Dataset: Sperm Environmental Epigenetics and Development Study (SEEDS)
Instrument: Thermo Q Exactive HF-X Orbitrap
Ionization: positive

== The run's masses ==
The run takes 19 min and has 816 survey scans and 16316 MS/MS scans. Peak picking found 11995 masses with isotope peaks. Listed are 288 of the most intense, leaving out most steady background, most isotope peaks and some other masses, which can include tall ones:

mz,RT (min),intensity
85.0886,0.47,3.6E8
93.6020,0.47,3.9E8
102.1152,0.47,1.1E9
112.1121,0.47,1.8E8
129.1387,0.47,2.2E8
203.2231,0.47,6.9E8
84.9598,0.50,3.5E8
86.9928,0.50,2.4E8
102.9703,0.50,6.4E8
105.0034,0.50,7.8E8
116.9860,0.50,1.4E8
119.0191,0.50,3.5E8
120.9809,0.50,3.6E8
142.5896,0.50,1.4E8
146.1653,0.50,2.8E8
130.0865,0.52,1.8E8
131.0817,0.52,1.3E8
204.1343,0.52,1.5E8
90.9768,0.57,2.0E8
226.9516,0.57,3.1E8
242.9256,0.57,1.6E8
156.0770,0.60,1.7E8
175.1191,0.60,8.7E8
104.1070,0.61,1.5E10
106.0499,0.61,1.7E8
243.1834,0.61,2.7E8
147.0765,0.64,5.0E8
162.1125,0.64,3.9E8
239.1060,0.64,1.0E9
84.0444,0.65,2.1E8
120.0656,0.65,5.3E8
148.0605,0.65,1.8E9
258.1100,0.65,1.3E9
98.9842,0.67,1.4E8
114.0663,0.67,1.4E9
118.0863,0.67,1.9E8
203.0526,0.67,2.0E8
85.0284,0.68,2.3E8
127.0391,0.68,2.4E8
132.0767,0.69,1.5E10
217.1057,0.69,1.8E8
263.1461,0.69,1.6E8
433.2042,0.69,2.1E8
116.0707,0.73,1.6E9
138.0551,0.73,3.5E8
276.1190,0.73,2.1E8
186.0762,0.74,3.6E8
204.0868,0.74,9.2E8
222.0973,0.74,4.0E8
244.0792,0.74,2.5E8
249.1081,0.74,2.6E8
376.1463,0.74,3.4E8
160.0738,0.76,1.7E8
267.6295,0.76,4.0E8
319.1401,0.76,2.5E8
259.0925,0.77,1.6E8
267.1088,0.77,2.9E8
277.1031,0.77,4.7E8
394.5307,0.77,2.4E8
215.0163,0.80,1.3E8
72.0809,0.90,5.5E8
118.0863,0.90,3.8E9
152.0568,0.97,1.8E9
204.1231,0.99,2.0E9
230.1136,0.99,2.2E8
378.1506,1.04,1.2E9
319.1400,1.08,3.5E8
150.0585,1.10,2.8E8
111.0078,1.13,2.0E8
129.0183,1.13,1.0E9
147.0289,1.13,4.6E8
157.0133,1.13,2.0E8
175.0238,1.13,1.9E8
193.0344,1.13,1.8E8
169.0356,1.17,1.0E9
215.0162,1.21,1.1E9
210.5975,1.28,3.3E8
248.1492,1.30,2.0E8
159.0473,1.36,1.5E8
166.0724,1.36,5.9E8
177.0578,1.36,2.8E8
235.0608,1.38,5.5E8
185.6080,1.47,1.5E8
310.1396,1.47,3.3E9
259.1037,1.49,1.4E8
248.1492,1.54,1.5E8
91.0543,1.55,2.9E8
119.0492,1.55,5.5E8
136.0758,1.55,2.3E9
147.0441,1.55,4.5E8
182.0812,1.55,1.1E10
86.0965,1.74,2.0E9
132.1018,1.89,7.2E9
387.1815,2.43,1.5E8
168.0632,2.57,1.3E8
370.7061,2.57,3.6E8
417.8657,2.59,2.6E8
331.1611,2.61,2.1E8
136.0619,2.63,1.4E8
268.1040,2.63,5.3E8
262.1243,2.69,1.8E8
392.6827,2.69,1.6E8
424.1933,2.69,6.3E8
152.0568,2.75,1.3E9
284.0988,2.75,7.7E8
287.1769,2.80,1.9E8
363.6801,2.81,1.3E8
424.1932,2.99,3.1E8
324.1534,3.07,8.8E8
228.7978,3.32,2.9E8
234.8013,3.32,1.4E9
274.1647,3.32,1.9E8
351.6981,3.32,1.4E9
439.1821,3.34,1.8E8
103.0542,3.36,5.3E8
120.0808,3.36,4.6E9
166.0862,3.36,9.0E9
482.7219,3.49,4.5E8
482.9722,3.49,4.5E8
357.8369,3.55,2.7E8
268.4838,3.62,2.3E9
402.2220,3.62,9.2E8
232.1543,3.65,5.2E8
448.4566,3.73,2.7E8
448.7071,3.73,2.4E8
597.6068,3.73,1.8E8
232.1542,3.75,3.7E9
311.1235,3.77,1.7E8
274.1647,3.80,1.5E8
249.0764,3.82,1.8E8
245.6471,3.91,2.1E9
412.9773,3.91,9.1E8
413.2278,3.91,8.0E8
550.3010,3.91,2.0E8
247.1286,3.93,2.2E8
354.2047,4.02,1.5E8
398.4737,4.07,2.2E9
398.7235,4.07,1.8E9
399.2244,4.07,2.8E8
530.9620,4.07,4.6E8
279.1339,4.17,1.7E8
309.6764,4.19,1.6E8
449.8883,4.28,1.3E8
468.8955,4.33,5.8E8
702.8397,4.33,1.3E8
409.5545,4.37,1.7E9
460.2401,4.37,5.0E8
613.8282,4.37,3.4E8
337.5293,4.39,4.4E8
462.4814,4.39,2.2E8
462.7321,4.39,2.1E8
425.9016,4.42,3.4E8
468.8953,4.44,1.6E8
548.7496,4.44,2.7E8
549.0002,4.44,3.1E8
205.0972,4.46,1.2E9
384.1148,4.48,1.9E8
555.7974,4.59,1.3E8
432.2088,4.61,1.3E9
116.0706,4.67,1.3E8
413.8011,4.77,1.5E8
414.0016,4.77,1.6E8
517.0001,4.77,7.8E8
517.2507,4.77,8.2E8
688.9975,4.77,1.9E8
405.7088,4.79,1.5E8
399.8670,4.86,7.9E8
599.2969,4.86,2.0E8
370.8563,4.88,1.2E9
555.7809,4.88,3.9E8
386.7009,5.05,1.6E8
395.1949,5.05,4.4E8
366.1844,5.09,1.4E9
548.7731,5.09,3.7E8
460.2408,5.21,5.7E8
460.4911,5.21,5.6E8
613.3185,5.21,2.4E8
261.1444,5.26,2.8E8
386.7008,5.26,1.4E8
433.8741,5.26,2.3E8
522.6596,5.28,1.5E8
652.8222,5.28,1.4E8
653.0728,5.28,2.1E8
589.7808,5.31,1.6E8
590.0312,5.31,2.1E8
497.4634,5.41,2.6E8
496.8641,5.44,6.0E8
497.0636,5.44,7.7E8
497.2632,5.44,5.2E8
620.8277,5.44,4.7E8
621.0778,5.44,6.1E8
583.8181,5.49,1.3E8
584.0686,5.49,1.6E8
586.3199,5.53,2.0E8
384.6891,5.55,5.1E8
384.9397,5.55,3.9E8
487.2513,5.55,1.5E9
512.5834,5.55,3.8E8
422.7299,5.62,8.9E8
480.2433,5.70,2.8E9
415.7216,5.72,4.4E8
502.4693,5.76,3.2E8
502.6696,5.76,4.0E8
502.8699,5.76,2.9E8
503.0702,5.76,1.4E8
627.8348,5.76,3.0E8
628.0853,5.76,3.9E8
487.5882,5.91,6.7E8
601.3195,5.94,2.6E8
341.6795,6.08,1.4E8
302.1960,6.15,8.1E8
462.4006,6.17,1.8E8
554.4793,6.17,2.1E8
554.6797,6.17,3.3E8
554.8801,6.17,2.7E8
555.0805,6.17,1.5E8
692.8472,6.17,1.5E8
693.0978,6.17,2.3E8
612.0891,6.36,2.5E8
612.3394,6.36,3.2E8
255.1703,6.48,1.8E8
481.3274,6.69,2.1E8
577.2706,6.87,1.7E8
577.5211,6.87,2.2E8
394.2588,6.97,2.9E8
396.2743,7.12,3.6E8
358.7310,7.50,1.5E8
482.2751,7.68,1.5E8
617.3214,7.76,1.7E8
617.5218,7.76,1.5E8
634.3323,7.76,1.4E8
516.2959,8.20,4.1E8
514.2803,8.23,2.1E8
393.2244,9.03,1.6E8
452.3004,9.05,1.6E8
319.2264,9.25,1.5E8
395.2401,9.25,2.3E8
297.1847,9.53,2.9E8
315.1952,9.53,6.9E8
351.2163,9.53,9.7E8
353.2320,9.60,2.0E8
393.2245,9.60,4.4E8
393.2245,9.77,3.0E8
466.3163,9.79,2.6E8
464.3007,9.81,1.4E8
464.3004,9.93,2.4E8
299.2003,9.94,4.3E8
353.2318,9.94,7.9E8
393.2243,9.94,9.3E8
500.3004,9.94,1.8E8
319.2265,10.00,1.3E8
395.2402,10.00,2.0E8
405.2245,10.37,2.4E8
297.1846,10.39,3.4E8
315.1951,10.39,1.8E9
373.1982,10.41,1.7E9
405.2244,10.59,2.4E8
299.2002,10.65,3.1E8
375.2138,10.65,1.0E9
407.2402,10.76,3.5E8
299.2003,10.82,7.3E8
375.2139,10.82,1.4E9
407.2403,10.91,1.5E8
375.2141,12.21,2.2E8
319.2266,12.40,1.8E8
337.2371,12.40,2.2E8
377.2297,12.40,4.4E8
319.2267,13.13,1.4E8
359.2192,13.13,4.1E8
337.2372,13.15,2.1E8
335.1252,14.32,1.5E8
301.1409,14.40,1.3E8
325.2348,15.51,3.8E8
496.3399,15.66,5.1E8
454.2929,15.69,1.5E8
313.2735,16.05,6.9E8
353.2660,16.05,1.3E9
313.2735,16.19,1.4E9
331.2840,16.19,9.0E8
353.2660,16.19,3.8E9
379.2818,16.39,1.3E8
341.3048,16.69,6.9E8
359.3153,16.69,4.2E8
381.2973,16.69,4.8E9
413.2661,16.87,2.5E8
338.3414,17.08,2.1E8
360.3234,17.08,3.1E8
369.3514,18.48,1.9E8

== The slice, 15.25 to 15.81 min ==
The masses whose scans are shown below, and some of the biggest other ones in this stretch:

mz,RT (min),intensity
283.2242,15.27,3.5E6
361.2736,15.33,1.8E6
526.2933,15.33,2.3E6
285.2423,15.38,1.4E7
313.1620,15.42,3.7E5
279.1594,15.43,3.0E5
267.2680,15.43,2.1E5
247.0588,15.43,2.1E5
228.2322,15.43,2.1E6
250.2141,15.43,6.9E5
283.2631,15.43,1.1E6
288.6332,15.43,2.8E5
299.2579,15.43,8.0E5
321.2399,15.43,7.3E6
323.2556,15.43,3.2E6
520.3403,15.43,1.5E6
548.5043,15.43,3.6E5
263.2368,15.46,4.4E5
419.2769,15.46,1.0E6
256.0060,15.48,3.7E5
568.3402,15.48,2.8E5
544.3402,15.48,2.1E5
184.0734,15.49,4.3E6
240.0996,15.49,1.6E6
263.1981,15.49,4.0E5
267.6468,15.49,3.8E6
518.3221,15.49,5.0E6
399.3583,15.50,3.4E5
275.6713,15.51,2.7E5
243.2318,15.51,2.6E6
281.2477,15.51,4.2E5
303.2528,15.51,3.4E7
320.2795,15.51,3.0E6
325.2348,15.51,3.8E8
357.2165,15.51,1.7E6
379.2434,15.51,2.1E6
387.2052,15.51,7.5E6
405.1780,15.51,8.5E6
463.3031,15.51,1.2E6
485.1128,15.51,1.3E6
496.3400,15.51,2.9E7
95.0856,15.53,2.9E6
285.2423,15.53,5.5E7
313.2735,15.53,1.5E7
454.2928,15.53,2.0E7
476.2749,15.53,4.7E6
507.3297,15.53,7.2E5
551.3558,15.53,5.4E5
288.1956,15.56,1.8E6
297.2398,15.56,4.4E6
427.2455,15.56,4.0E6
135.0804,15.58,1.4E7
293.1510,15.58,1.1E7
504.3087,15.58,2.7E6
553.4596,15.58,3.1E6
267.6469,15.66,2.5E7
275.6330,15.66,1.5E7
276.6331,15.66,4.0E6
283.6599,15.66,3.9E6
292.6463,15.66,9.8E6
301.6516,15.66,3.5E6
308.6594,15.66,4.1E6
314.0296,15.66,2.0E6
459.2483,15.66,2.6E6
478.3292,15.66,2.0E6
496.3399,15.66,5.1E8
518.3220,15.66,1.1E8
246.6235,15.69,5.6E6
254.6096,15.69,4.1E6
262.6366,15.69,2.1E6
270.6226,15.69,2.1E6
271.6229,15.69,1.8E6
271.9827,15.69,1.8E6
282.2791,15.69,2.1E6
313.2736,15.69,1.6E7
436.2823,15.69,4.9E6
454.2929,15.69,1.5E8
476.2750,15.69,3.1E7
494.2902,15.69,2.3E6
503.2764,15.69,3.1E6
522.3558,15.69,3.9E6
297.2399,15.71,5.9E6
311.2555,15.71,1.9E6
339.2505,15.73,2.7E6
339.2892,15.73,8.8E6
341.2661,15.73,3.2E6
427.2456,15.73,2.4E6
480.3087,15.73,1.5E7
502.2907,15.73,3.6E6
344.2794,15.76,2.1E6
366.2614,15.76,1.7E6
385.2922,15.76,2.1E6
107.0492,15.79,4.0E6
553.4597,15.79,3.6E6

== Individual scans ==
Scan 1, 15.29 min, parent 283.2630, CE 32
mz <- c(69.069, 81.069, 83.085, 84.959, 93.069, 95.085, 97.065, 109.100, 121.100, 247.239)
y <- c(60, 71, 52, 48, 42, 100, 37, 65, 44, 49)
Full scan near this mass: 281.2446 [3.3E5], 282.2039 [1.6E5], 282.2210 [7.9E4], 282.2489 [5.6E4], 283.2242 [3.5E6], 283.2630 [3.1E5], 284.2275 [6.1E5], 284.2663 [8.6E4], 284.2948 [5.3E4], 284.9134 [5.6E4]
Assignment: The ion is C18H35O2+. Possibly formed in the source.
Annotated peaks:
- 69.069 C5H9+
- 83.085 C6H11+
- 95.085 C7H11+ loss of C11H24O2
- 97.065 C6H9O+ loss of C12H26O
- 109.100 C8H13+ loss of C10H22O2
- 121.100 C9H13+

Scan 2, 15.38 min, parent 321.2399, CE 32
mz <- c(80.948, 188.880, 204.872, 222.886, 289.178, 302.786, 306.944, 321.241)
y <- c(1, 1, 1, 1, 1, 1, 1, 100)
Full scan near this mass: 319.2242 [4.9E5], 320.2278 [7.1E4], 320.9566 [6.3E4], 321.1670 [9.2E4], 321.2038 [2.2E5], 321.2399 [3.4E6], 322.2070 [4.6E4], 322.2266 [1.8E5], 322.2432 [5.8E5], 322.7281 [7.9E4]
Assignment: The ion is C18H34NaO3+. Another ion of the same compound would help confirm this.

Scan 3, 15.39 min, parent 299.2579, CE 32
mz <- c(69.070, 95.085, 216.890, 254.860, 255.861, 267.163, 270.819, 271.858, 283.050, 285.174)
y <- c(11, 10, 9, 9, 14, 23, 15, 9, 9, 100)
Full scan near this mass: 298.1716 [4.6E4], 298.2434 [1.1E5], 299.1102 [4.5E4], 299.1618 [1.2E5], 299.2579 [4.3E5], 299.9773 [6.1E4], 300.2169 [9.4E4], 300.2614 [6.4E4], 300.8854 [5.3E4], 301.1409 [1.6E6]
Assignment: The ion is C18H35O3+. A better scan would help confirm this. Some main peaks are unassigned, so the spectrum may be mixed.

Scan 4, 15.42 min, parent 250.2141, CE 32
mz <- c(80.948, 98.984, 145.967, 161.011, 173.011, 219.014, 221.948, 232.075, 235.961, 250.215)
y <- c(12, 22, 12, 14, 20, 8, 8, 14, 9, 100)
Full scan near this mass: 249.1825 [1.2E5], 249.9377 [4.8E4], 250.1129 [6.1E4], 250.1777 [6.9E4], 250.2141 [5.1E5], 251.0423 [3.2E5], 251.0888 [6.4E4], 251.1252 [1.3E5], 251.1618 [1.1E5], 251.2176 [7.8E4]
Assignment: The ion is C14H29NNaO+. Another ion of the same compound would help confirm this.

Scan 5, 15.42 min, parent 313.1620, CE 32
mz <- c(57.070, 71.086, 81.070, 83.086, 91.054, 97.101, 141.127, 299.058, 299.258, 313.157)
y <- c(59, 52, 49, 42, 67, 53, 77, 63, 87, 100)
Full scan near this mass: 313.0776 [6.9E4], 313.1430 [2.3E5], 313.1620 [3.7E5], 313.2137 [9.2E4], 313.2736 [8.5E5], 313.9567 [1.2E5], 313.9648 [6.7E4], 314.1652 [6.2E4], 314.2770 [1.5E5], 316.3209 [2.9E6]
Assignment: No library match. No confident formula. By mass alone: 141.127 C9H17O+, 97.101 C7H13+, 91.054 C7H7+, 83.086 C6H11+, 81.070 C6H9+, 71.086 C5H11+, 57.070 C4H9+. The spectrum may be mixed.

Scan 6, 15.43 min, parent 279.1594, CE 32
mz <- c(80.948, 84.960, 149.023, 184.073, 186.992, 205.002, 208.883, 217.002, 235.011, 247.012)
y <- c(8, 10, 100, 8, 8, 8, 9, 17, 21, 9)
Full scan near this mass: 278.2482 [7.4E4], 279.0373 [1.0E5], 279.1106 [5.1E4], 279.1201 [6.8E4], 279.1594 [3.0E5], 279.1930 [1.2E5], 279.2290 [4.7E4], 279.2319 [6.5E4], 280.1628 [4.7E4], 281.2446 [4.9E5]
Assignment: The ion is C16H23O4+. Likely class: Benzene and substituted derivatives.
Annotated peaks:
- 149.023 C8H5O3+ loss of C8H18O
Chance of each structure for C16H22O4 [M+H]+:
- Dibutyl phthalate, CCCCOC(=O)c1ccccc1C(=O)OCCCC, p=26%
- O=C1CCC2(CC1)OOC1(O2)C2CC3CC(C2)CC1C3, p=8%
- Diisobutyl phthalate, CC(C)COC(=O)c1ccccc1C(=O)OCC(C)C, p=7%
- none of these, p=59%

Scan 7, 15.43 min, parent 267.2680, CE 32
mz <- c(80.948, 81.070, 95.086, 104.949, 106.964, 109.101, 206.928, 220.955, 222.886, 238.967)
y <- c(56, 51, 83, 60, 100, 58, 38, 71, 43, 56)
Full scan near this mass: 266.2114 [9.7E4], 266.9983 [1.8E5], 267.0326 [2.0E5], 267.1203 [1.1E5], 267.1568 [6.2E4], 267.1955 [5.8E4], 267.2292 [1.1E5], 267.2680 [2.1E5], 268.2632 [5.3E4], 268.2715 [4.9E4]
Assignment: Best ion formula, uncertain: C18H35O+. Some main peaks are unassigned, so the spectrum may be mixed. The spectrum may be mixed.

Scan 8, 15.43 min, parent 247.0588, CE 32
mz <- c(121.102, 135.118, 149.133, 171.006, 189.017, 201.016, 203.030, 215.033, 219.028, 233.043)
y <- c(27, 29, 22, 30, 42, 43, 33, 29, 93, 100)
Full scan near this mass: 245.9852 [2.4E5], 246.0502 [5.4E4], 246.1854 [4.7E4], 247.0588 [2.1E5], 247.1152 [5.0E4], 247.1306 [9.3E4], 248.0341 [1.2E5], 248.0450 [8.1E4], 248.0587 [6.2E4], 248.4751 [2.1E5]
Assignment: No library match. No confident formula. Precursor loses C2H4 to 219.028, CH4O to 215.033, C2H6O to 201.016.

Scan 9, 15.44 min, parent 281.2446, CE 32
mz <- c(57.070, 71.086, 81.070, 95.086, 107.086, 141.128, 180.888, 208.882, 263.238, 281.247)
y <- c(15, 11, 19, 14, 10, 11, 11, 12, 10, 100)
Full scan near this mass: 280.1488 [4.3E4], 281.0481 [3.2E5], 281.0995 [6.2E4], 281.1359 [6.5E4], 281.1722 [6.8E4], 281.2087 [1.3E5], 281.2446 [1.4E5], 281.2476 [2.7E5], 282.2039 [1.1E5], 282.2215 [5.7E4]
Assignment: Best ion formula, uncertain: C18H33O2+. The spectrum may be mixed.
Annotated peaks:
- 57.070 C4H9+
- 71.086 C5H11+
- 81.070 C6H9+
- 95.086 C7H11+ loss of C11H22O2
- 107.086 C8H11+ loss of C10H22O2
- 141.128 C9H17O+ loss of C9H16O
- 281.247 C18H33O2+ precursor

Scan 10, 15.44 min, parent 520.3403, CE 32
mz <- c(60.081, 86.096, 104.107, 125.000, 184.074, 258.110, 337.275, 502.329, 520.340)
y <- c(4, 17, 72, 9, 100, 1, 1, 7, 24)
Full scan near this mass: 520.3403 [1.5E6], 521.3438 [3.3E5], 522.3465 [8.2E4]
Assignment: [M+H]+ of LPC 18:2, C26H50NO7P (rule-based lipid annotation). Double-bond position and branching are not determined.
Annotated peaks:
- 60.081 C3H10N+
- 86.096 C5H12N+
- 104.107 C5H14NO+
- 125.000 C2H6O4P+
- 184.074 C5H15NO4P+
- 502.329 C26H49NO6P+ loss of H2O
- 520.340 C26H51NO7P+ precursor

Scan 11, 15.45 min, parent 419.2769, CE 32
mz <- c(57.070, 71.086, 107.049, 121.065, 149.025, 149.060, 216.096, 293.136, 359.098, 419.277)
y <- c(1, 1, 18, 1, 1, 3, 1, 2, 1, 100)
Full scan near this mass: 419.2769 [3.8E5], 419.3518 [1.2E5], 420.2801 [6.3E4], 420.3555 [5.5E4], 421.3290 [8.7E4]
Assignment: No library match. Ranked ion formulas (unconfirmed): C23H40NaO5+, score 0.28. By mass alone: 121.065 C8H9O+, 107.049 C7H7O+, 71.086 C5H11+.

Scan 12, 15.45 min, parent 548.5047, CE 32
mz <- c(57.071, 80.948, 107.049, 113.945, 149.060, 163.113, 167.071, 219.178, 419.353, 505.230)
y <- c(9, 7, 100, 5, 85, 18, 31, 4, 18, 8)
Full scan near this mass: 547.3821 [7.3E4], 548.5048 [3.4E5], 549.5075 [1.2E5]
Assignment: [M+NH4]+ of C35H62O3; probably Irganox 1076, CCCCCCCCCCCCCCCCCCOC(=O)CCc1cc(C(C)(C)C)c(O)c(C(C)(C)C)c1 or a near isomer. Likely class: Fatty Acyls.
Annotated peaks:
- 57.071 C4H9+
- 107.049 C7H7O+
- 149.060 C9H9O2+
- 163.113 C11H15O+
- 167.071 C9H11O3+
- 419.353 C27H47O3+ loss of C8H19N

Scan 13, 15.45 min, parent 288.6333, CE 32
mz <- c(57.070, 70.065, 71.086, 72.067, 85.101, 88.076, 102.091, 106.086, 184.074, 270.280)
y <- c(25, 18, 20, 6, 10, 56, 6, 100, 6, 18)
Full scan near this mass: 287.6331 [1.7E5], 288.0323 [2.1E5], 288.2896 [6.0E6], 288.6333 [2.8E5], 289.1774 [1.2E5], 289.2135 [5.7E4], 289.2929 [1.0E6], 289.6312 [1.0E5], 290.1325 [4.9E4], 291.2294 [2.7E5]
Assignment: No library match. No confident formula. By mass alone: 88.076 C4H10NO+, 85.101 C6H13+, 71.086 C5H11+, 70.065 C4H8N+, 57.070 C4H9+. The spectrum may be mixed.

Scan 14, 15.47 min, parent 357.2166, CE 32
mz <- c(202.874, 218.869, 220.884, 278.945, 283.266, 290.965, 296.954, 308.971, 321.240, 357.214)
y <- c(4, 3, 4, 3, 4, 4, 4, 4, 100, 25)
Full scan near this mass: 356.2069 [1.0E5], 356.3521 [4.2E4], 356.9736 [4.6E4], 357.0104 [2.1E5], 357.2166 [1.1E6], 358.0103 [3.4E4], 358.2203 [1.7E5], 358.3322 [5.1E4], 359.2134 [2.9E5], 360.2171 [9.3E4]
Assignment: Best ion formula, uncertain: C18H35ClNaO3+.
Annotated peaks:
- 321.240 C18H34NaO3+ loss of HCl
- 357.214 C18H35ClNaO3+ precursor
Chance of each structure for C18H35ClO3 [M+Na]+:
- CCCCCCC(O)C(Cl)CCCCCCCCCC(=O)O, p=6%
- CCCCCCC(Cl)C(O)CCCCCCCCCC(=O)O, p=3%
- 9-Chloro-10-hydroxyoctadecanoic acid, CCCCCCCCC(O)C(Cl)CCCCCCCC(=O)O, p=3%
- none of these, p=88%

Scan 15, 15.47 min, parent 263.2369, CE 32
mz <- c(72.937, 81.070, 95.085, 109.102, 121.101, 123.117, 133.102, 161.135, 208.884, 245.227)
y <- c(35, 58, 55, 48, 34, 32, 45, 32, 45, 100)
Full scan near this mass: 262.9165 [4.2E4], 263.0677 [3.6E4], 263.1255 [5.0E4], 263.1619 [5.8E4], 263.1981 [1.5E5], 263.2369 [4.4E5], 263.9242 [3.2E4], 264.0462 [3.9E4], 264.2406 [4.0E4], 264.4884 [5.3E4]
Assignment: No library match. Ranked ion formulas (unconfirmed): C18H31O+, score 0.96. Under C18H31O+: peaks explained: 245.227 C18H29+, 133.102 C10H13+, 123.117 C9H15+, 121.101 C9H13+, 109.102 C8H13+, 95.085 C7H11+, 81.070 C6H9+. Precursor loses H2O to 245.227.

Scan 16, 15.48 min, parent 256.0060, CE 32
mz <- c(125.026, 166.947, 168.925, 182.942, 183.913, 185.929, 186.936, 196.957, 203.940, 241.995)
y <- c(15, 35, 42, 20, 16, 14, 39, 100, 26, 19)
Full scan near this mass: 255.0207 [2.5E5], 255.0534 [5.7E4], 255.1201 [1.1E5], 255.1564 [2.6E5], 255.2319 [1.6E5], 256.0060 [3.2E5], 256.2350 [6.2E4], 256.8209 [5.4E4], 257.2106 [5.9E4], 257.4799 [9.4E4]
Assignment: Likely inorganic or metal-containing ion.

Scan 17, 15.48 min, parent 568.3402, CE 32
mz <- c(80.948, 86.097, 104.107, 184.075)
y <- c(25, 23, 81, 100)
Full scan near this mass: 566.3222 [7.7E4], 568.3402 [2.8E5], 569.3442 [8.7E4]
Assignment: The ion is C30H51NO7P+.

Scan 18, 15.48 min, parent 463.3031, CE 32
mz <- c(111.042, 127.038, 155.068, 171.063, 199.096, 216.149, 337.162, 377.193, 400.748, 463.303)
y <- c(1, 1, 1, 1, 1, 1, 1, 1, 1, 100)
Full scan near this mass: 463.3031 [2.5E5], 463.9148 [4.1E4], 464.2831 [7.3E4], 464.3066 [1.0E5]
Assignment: C25H44NaO6+; most likely C25H44O6 as [M+Na]+. No structure assigned.
Annotated peaks:
- 111.042 C4H8NaO2+
- 155.068 C6H12NaO3+
- 171.063 C6H12NaO4+
- 199.096 C10H15O4+
- 337.162 C16H26NaO6+ loss of C9H18
- 377.193 C19H30NaO6+ loss of C6H14
- 463.303 C25H44NaO6+ precursor
Chance of each structure for C25H44O6 [M+Na]+:
- CCCCCCC(C)(C)c1ccc(OCCOCCOCCOCCOCCO)cc1, p=23%
- CCC(C)(C)CC(C)(C)c1ccc(OCCOCCOCCOCCOCCO)cc1 (in silico), p=3%
- none of these, p=74%

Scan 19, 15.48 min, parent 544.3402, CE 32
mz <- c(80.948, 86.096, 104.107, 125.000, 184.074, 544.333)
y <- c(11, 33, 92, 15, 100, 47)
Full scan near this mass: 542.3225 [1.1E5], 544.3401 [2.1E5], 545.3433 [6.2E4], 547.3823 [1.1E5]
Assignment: lysophosphatidylcholine; LPC 20:4; C28H50NO7P; [M+H]+.
Annotated peaks:
- 86.096 C5H12N+
- 104.107 C5H14NO+
- 125.000 C2H6O4P+
- 184.074 C5H15NO4P+

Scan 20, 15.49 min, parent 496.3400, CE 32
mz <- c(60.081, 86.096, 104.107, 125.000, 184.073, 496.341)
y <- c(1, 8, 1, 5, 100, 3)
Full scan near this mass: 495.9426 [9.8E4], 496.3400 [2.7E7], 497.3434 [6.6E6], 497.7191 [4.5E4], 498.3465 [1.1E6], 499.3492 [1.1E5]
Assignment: The ion is C24H51NO7P+. Likely class: Glycerophospholipids.
Annotated peaks:
- 86.096 C5H12N+
- 125.000 C2H6O4P+
- 184.073 C5H15NO4P+
- 496.341 C24H51NO7P+ precursor

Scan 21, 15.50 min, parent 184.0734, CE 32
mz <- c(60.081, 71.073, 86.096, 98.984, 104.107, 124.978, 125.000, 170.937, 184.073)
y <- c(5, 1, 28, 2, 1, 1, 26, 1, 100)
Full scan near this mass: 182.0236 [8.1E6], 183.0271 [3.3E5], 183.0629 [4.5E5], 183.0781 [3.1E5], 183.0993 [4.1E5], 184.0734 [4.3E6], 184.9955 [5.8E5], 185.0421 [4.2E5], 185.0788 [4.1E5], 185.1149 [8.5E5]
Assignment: Elutes with scan 20, whose fragments include this mass, so it may be a piece broken off in the ion source. From this scan alone: The ion is C5H15NO4P+.
Annotated peaks:
- 60.081 C3H10N+ loss of C2H5O4P
- 86.096 C5H12N+ loss of H3PO4
- 98.984 H4O4P+ loss of C5H11N
- 125.000 C2H6O4P+ loss of C3H9N
- 184.073 C5H15NO4P+ precursor

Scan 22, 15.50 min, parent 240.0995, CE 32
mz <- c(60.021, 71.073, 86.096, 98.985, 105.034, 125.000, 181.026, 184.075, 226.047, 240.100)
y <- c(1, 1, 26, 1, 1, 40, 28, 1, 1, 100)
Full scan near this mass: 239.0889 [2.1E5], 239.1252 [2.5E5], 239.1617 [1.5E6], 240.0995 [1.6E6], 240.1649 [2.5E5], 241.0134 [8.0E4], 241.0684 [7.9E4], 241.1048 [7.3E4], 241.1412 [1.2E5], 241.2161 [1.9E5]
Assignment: Tentatively C[N+](C)(C)CCOP(=O)(O)OCCC=O or a related isomer (C8H19NO5P, [M]+). Likely class: Organic phosphoric acids and derivatives.
Annotated peaks:
- 86.096 C5H12N+ loss of C3H7O5P
- 125.000 C2H6O4P+ loss of C6H13NO
- 181.026 C5H10O5P+ loss of C3H9N
- 240.100 C8H19NO5P+ precursor

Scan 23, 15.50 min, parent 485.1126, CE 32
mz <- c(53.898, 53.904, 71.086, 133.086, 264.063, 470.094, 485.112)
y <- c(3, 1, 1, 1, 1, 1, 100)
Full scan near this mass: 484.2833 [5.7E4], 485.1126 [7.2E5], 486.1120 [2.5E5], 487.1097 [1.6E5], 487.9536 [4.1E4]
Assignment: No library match. No confident formula. By mass alone: 133.086 C6H13O3+, 71.086 C5H11+.

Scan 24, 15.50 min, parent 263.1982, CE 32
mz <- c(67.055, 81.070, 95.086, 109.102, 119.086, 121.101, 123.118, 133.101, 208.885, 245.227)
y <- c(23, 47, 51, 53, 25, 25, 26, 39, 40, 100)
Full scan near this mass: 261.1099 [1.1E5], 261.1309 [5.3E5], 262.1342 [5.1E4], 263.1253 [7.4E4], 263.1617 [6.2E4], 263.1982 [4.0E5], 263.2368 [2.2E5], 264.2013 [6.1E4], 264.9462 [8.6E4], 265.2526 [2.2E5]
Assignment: Best ion formula, uncertain: C13H23N6+. This spectrum alone may not be enough to confirm it.
Annotated peaks:
- 67.055 C5H7+ loss of C8H16N6
- 81.070 C6H9+ loss of C7H14N6
- 95.086 C7H11+ loss of C6H12N6
- 109.102 C8H13+ loss of C5H10N6
- 119.086 C9H11+ loss of C4H12N6
- 121.101 C9H13+ loss of C4H10N6
- 123.118 C9H15+ loss of C4H8N6
Chance of each structure for C13H22N6 [M+H]+:
- CC(C)(C)Nc1nc(NC2CC2)nc(NC2CC2)n1 (in silico), p=11%
- none of these, p=89%

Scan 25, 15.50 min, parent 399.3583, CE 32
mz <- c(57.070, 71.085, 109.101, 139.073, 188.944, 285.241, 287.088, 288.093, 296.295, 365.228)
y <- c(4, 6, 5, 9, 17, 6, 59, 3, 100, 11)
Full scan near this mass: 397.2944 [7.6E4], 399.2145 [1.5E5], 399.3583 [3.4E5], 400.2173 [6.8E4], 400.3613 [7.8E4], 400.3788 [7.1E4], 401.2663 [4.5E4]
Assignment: Tentatively pendecamaine, CCCCCCCCCCCCCCCC(=O)NCCC[N+](C)(C)CC(=O)[O-] or a related isomer (C23H46N2O3, [M+H]+). Likely class: Carboxylic acids and derivatives.
Annotated peaks:
- 71.085 C5H11+
- 109.101 C8H13+
- 296.295 C19H38NO+ loss of C4H9NO2

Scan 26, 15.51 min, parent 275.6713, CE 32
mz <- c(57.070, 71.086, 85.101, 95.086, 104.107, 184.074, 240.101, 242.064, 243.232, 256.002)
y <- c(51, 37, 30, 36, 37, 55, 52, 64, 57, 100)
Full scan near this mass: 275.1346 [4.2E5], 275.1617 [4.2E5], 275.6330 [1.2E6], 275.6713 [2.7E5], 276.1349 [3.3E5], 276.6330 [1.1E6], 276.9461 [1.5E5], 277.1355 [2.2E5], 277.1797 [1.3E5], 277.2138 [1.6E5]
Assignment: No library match. No confident formula. By mass alone: 71.086 C5H11+, 57.070 C4H9+. The spectrum may be mixed.

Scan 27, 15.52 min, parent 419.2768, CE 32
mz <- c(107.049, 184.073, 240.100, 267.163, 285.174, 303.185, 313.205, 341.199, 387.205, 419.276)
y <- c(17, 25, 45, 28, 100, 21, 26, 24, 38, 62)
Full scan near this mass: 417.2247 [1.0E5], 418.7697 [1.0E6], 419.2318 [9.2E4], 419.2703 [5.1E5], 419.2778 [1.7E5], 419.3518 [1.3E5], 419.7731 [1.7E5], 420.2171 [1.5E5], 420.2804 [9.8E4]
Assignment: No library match. No confident formula. By mass alone: 107.049 C7H7O+. The spectrum may be mixed.

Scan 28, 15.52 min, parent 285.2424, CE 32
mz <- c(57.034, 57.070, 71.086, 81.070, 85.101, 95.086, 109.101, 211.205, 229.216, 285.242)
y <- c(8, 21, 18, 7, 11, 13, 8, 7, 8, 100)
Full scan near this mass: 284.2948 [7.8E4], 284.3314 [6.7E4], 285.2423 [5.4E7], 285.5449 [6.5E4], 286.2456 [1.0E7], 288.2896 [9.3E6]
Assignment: The ion is C17H33O3+. Likely class: Glycerolipids.
Annotated peaks:
- 57.034 C3H5O+
- 57.070 C4H9+
- 71.086 C5H11+
- 81.070 C6H9+
- 85.101 C6H13+
- 95.086 C7H11+ loss of C10H22O3
- 109.101 C8H13+ loss of C9H20O3
- 211.205 C14H27O+ loss of C3H6O2
- 229.216 C14H29O2+ loss of C3H4O
- 285.242 C17H33O3+ precursor

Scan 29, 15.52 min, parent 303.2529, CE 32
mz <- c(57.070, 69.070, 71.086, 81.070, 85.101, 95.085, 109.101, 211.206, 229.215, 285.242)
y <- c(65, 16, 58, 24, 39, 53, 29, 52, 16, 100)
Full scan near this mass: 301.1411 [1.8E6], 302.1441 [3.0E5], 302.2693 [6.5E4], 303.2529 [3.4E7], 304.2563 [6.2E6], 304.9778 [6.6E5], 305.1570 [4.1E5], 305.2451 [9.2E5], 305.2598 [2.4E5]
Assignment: MG 14:0, C17H34O4, [M+H]+ (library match). Belongs to monoacylglycerol.
Annotated peaks:
- 57.070 C4H9+
- 69.070 C5H9+
- 71.086 C5H11+
- 81.070 C6H9+
- 85.101 C6H13+
- 95.085 C7H11+
- 109.101 C8H13+
- 211.206 C14H27O+ loss of C3H8O3
- 285.242 C17H33O3+ loss of H2O

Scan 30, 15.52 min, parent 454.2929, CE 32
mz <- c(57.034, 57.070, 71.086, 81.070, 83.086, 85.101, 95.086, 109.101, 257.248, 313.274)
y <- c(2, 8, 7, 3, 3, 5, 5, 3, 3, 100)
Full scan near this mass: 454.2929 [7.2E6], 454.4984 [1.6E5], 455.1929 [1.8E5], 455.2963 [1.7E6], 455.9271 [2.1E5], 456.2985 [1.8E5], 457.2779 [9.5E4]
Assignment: Fragments are those of a lysophosphatidylethanolamine. Mass fits LPE 16:0, C21H44NO7P, as [M+H]+. Branching and the place of the chain on the backbone are not determined.
Annotated peaks:
- 57.070 C4H9+
- 71.086 C5H11+
- 85.101 C6H13+
- 95.086 C7H11+
- 313.274 C19H37O3+ loss of C2H8NO4P

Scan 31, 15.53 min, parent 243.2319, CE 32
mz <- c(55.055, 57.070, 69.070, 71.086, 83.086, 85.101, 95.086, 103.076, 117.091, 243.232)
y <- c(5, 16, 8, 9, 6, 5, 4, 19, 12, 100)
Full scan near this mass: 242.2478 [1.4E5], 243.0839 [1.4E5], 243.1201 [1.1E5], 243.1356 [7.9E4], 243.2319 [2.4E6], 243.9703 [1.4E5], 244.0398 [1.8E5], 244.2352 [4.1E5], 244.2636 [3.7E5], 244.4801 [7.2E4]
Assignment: The ion is C15H31O2+. Likely class: Fatty Acyls.
Annotated peaks:
- 55.055 C4H7+ loss of C11H24O2
- 57.070 C4H9+ loss of C11H22O2
- 69.070 C5H9+ loss of C10H22O2
- 71.086 C5H11+ loss of C10H20O2
- 83.086 C6H11+ loss of C9H20O2
- 85.101 C6H13+ loss of C9H18O2
- 95.086 C7H11+
- 103.076 C5H11O2+ loss of C10H20
- 117.091 C6H13O2+ loss of C9H18
- 243.232 C15H31O2+ precursor

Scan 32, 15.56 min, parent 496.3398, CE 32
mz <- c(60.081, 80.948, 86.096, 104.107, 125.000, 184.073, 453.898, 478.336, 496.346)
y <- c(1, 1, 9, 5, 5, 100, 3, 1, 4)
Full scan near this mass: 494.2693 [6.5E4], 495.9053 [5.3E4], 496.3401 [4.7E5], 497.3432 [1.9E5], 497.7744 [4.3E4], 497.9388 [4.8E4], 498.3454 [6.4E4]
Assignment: lysophosphatidylcholine; LPC 16:0; C24H50NO7P; [M+H]+.
Annotated peaks:
- 86.096 C5H12N+
- 104.107 C5H14NO+
- 125.000 C2H6O4P+
- 184.073 C5H15NO4P+

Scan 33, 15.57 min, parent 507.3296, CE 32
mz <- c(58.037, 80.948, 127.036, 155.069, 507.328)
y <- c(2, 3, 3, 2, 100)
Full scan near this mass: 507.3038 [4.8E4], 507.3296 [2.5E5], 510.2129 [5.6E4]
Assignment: The ion is C27H48NaO7+. A better scan would help confirm this.

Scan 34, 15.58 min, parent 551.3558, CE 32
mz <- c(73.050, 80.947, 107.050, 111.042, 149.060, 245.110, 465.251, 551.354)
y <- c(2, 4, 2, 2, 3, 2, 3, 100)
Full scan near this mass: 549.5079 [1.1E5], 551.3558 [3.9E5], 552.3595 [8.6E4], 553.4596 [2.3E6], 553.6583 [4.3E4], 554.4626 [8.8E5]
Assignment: The ion is C29H52NaO8+. A better scan would help confirm this.

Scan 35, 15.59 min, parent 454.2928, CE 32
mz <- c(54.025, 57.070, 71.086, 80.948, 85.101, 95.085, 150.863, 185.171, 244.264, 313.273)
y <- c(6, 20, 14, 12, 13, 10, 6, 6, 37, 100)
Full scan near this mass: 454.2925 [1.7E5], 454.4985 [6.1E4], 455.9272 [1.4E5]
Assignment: Fragments are those of a lysophosphatidylethanolamine. Mass fits LPE 16:0, C21H44NO7P, as [M+H]+. The spectrum gives chain length, not branching or attachment site.
Annotated peaks:
- 57.070 C4H9+
- 71.086 C5H11+
- 85.101 C6H13+
- 95.085 C7H11+
- 244.264 C15H34NO+
- 313.273 C19H37O3+ loss of C2H8NO4P

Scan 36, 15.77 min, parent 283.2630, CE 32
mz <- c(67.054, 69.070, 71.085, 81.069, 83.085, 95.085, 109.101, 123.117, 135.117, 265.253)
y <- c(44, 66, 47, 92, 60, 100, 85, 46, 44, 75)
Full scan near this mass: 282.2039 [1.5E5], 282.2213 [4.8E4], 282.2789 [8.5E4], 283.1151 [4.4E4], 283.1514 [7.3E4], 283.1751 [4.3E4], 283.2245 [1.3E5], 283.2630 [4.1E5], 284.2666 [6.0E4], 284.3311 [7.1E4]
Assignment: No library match. No confident formula. Precursor loses H2O to 265.253. By mass alone: 123.117 C9H15+, 109.101 C8H13+, 95.085 C7H11+, 83.085 C6H11+, 81.069 C6H9+, 71.085 C5H11+, 69.070 C5H9+, 67.054 C5H7+.

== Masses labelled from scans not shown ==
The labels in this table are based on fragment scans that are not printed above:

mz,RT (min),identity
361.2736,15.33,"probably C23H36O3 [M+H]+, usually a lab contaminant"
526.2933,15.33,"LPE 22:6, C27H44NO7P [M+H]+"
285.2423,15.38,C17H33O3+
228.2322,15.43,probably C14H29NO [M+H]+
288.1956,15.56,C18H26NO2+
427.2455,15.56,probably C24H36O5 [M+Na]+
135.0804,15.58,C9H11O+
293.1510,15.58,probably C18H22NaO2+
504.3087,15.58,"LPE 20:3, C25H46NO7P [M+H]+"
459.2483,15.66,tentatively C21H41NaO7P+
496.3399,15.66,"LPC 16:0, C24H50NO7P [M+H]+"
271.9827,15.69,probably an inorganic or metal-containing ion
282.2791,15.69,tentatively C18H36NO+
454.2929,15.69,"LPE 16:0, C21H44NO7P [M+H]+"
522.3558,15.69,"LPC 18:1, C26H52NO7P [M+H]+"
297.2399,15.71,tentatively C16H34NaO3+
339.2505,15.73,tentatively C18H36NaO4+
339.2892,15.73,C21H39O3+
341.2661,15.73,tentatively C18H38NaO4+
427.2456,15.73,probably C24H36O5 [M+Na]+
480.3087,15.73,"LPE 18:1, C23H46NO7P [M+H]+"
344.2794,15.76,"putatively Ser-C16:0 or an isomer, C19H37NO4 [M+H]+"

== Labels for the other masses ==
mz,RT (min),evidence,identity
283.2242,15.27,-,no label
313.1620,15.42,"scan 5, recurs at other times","no label (perhaps background, or a peak's tail)"
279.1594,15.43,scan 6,C16H23O4+
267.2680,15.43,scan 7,tentatively C18H35O+ (the spectrum may be mixed)
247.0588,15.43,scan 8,no label
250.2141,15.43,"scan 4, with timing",probably [M+Na]+ of the molecule that gives 228.2322 (C14H29NO)
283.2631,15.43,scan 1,C18H35O2+
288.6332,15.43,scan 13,no label
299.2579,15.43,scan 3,probably C18H35O3+ (the spectrum may be mixed)
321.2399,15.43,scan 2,probably C18H34NaO3+
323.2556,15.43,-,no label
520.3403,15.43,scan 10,"LPC 18:2, C26H50NO7P [M+H]+"
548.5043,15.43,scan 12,"likely Irganox 1076 or an isomer, C35H62O3 [M+NH4]+, usually a lab contaminant"
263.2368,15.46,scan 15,no label
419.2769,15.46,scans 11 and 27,no label
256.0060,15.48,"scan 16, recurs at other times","probably an inorganic or metal-containing ion (perhaps background, or a peak's tail)"
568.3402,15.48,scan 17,probably C30H51NO7P+
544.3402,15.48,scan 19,"LPC 20:4, C28H50NO7P [M+H]+"
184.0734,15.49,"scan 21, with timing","C5H15NO4P+, probably an in-source fragment of the molecule that gives 496.3400 (LPC 16:0)"
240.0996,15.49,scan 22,"tentatively C[N+](C)(C)CCOP(=O)(O)OCCC=O or an isomer, C8H19NO5P [M]+"
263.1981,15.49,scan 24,tentatively C13H23N6+
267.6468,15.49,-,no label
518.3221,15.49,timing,probably [M+Na]+ of the molecule that gives 496.3400 (LPC 16:0)
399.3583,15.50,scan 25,"tentatively pendecamaine or an isomer, C23H46N2O3 [M+H]+, usually a lab contaminant"
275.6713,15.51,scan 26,no label
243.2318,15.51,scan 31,C15H31O2+
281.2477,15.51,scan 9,tentatively C18H33O2+ (the spectrum may be mixed)
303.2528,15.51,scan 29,"putatively MG 14:0, C17H34O4 [M+H]+"
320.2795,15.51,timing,probably [M+NH4]+ of the molecule that gives 303.2528 (putatively MG 14:0)
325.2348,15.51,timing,probably [M+Na]+ of the molecule that gives 303.2528 (putatively MG 14:0)
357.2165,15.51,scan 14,tentatively C18H35ClNaO3+
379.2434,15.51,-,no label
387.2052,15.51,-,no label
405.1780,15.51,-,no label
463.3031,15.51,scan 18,probably C25H44O6 [M+Na]+
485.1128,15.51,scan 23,no label
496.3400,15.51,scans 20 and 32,"LPC 16:0, C24H50NO7P [M+H]+"
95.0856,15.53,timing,probably an in-source fragment of the molecule that gives 303.2528 (putatively MG 14:0)
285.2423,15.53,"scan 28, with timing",probably [M+H-H2O]+ of the molecule that gives 303.2528 (putatively MG 14:0)
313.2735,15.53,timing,probably an in-source fragment of the molecule that gives 454.2928 (LPE 16:0)
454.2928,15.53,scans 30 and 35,"LPE 16:0, C21H44NO7P [M+H]+"
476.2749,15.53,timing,probably [M+Na]+ of the molecule that gives 454.2928 (LPE 16:0)
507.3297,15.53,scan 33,probably C27H48NaO7+
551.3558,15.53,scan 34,probably C29H52NaO8+
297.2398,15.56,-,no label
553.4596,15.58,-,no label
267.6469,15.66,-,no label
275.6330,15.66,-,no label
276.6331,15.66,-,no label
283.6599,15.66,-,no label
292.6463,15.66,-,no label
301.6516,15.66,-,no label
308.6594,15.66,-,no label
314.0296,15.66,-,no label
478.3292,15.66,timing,probably [M+H-H2O]+ of the molecule that gives 496.3399 (LPC 16:0)
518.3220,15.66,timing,probably [M+Na]+ of the molecule that gives 496.3399 (LPC 16:0)
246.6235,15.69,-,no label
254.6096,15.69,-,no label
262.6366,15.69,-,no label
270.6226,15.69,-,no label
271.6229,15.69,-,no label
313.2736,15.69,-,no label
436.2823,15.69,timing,probably [M+H-H2O]+ of the molecule that gives 454.2929 (LPE 16:0)
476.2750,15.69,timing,probably [M+Na]+ of the molecule that gives 454.2929 (LPE 16:0)
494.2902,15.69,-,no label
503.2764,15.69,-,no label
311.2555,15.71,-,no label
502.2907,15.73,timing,probably [M+Na]+ of the molecule that gives 480.3087 (LPE 18:1)
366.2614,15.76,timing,probably [M+Na]+ of the molecule that gives 344.2794 (putatively Ser-C16:0 or an isomer)
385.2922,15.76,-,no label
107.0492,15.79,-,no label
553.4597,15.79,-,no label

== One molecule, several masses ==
- At 15.43 min, 2 masses probably come from one molecule, C14H29NO: 228.2322 [M+H]+ and 250.2141 [M+Na]+.
- At 15.51 min, 5 masses probably come from one molecule, putatively MG 14:0 (C17H34O4): 303.2528 [M+H]+, 325.2348 [M+Na]+, 320.2795 [M+NH4]+, 285.2423 [M+H-H2O]+ and 95.0856 fragment.
- At 15.51 min, 3 masses probably come from one molecule, LPC 16:0 (C24H50NO7P): 496.3400 [M+H]+, 518.3221 [M+Na]+ and 184.0734 fragment.
- At 15.53 min, 3 masses probably come from one molecule, LPE 16:0 (C21H44NO7P): 454.2928 [M+H]+, 476.2749 [M+Na]+ and 313.2735 fragment.
- At 15.66 min, 3 masses probably come from one molecule, LPC 16:0 (C24H50NO7P): 496.3399 [M+H]+, 518.3220 [M+Na]+ and 478.3292 [M+H-H2O]+.
- At 15.69 min, 3 masses probably come from one molecule, LPE 16:0 (C21H44NO7P): 454.2929 [M+H]+, 476.2750 [M+Na]+ and 436.2823 [M+H-H2O]+.
- At 15.73 min, 2 masses probably come from one molecule, LPE 18:1 (C23H46NO7P): 480.3087 [M+H]+ and 502.2907 [M+Na]+.
- At 15.76 min, 2 masses probably come from one molecule, putatively Ser-C16:0 or an isomer (C19H37NO4): 344.2794 [M+H]+ and 366.2614 [M+Na]+.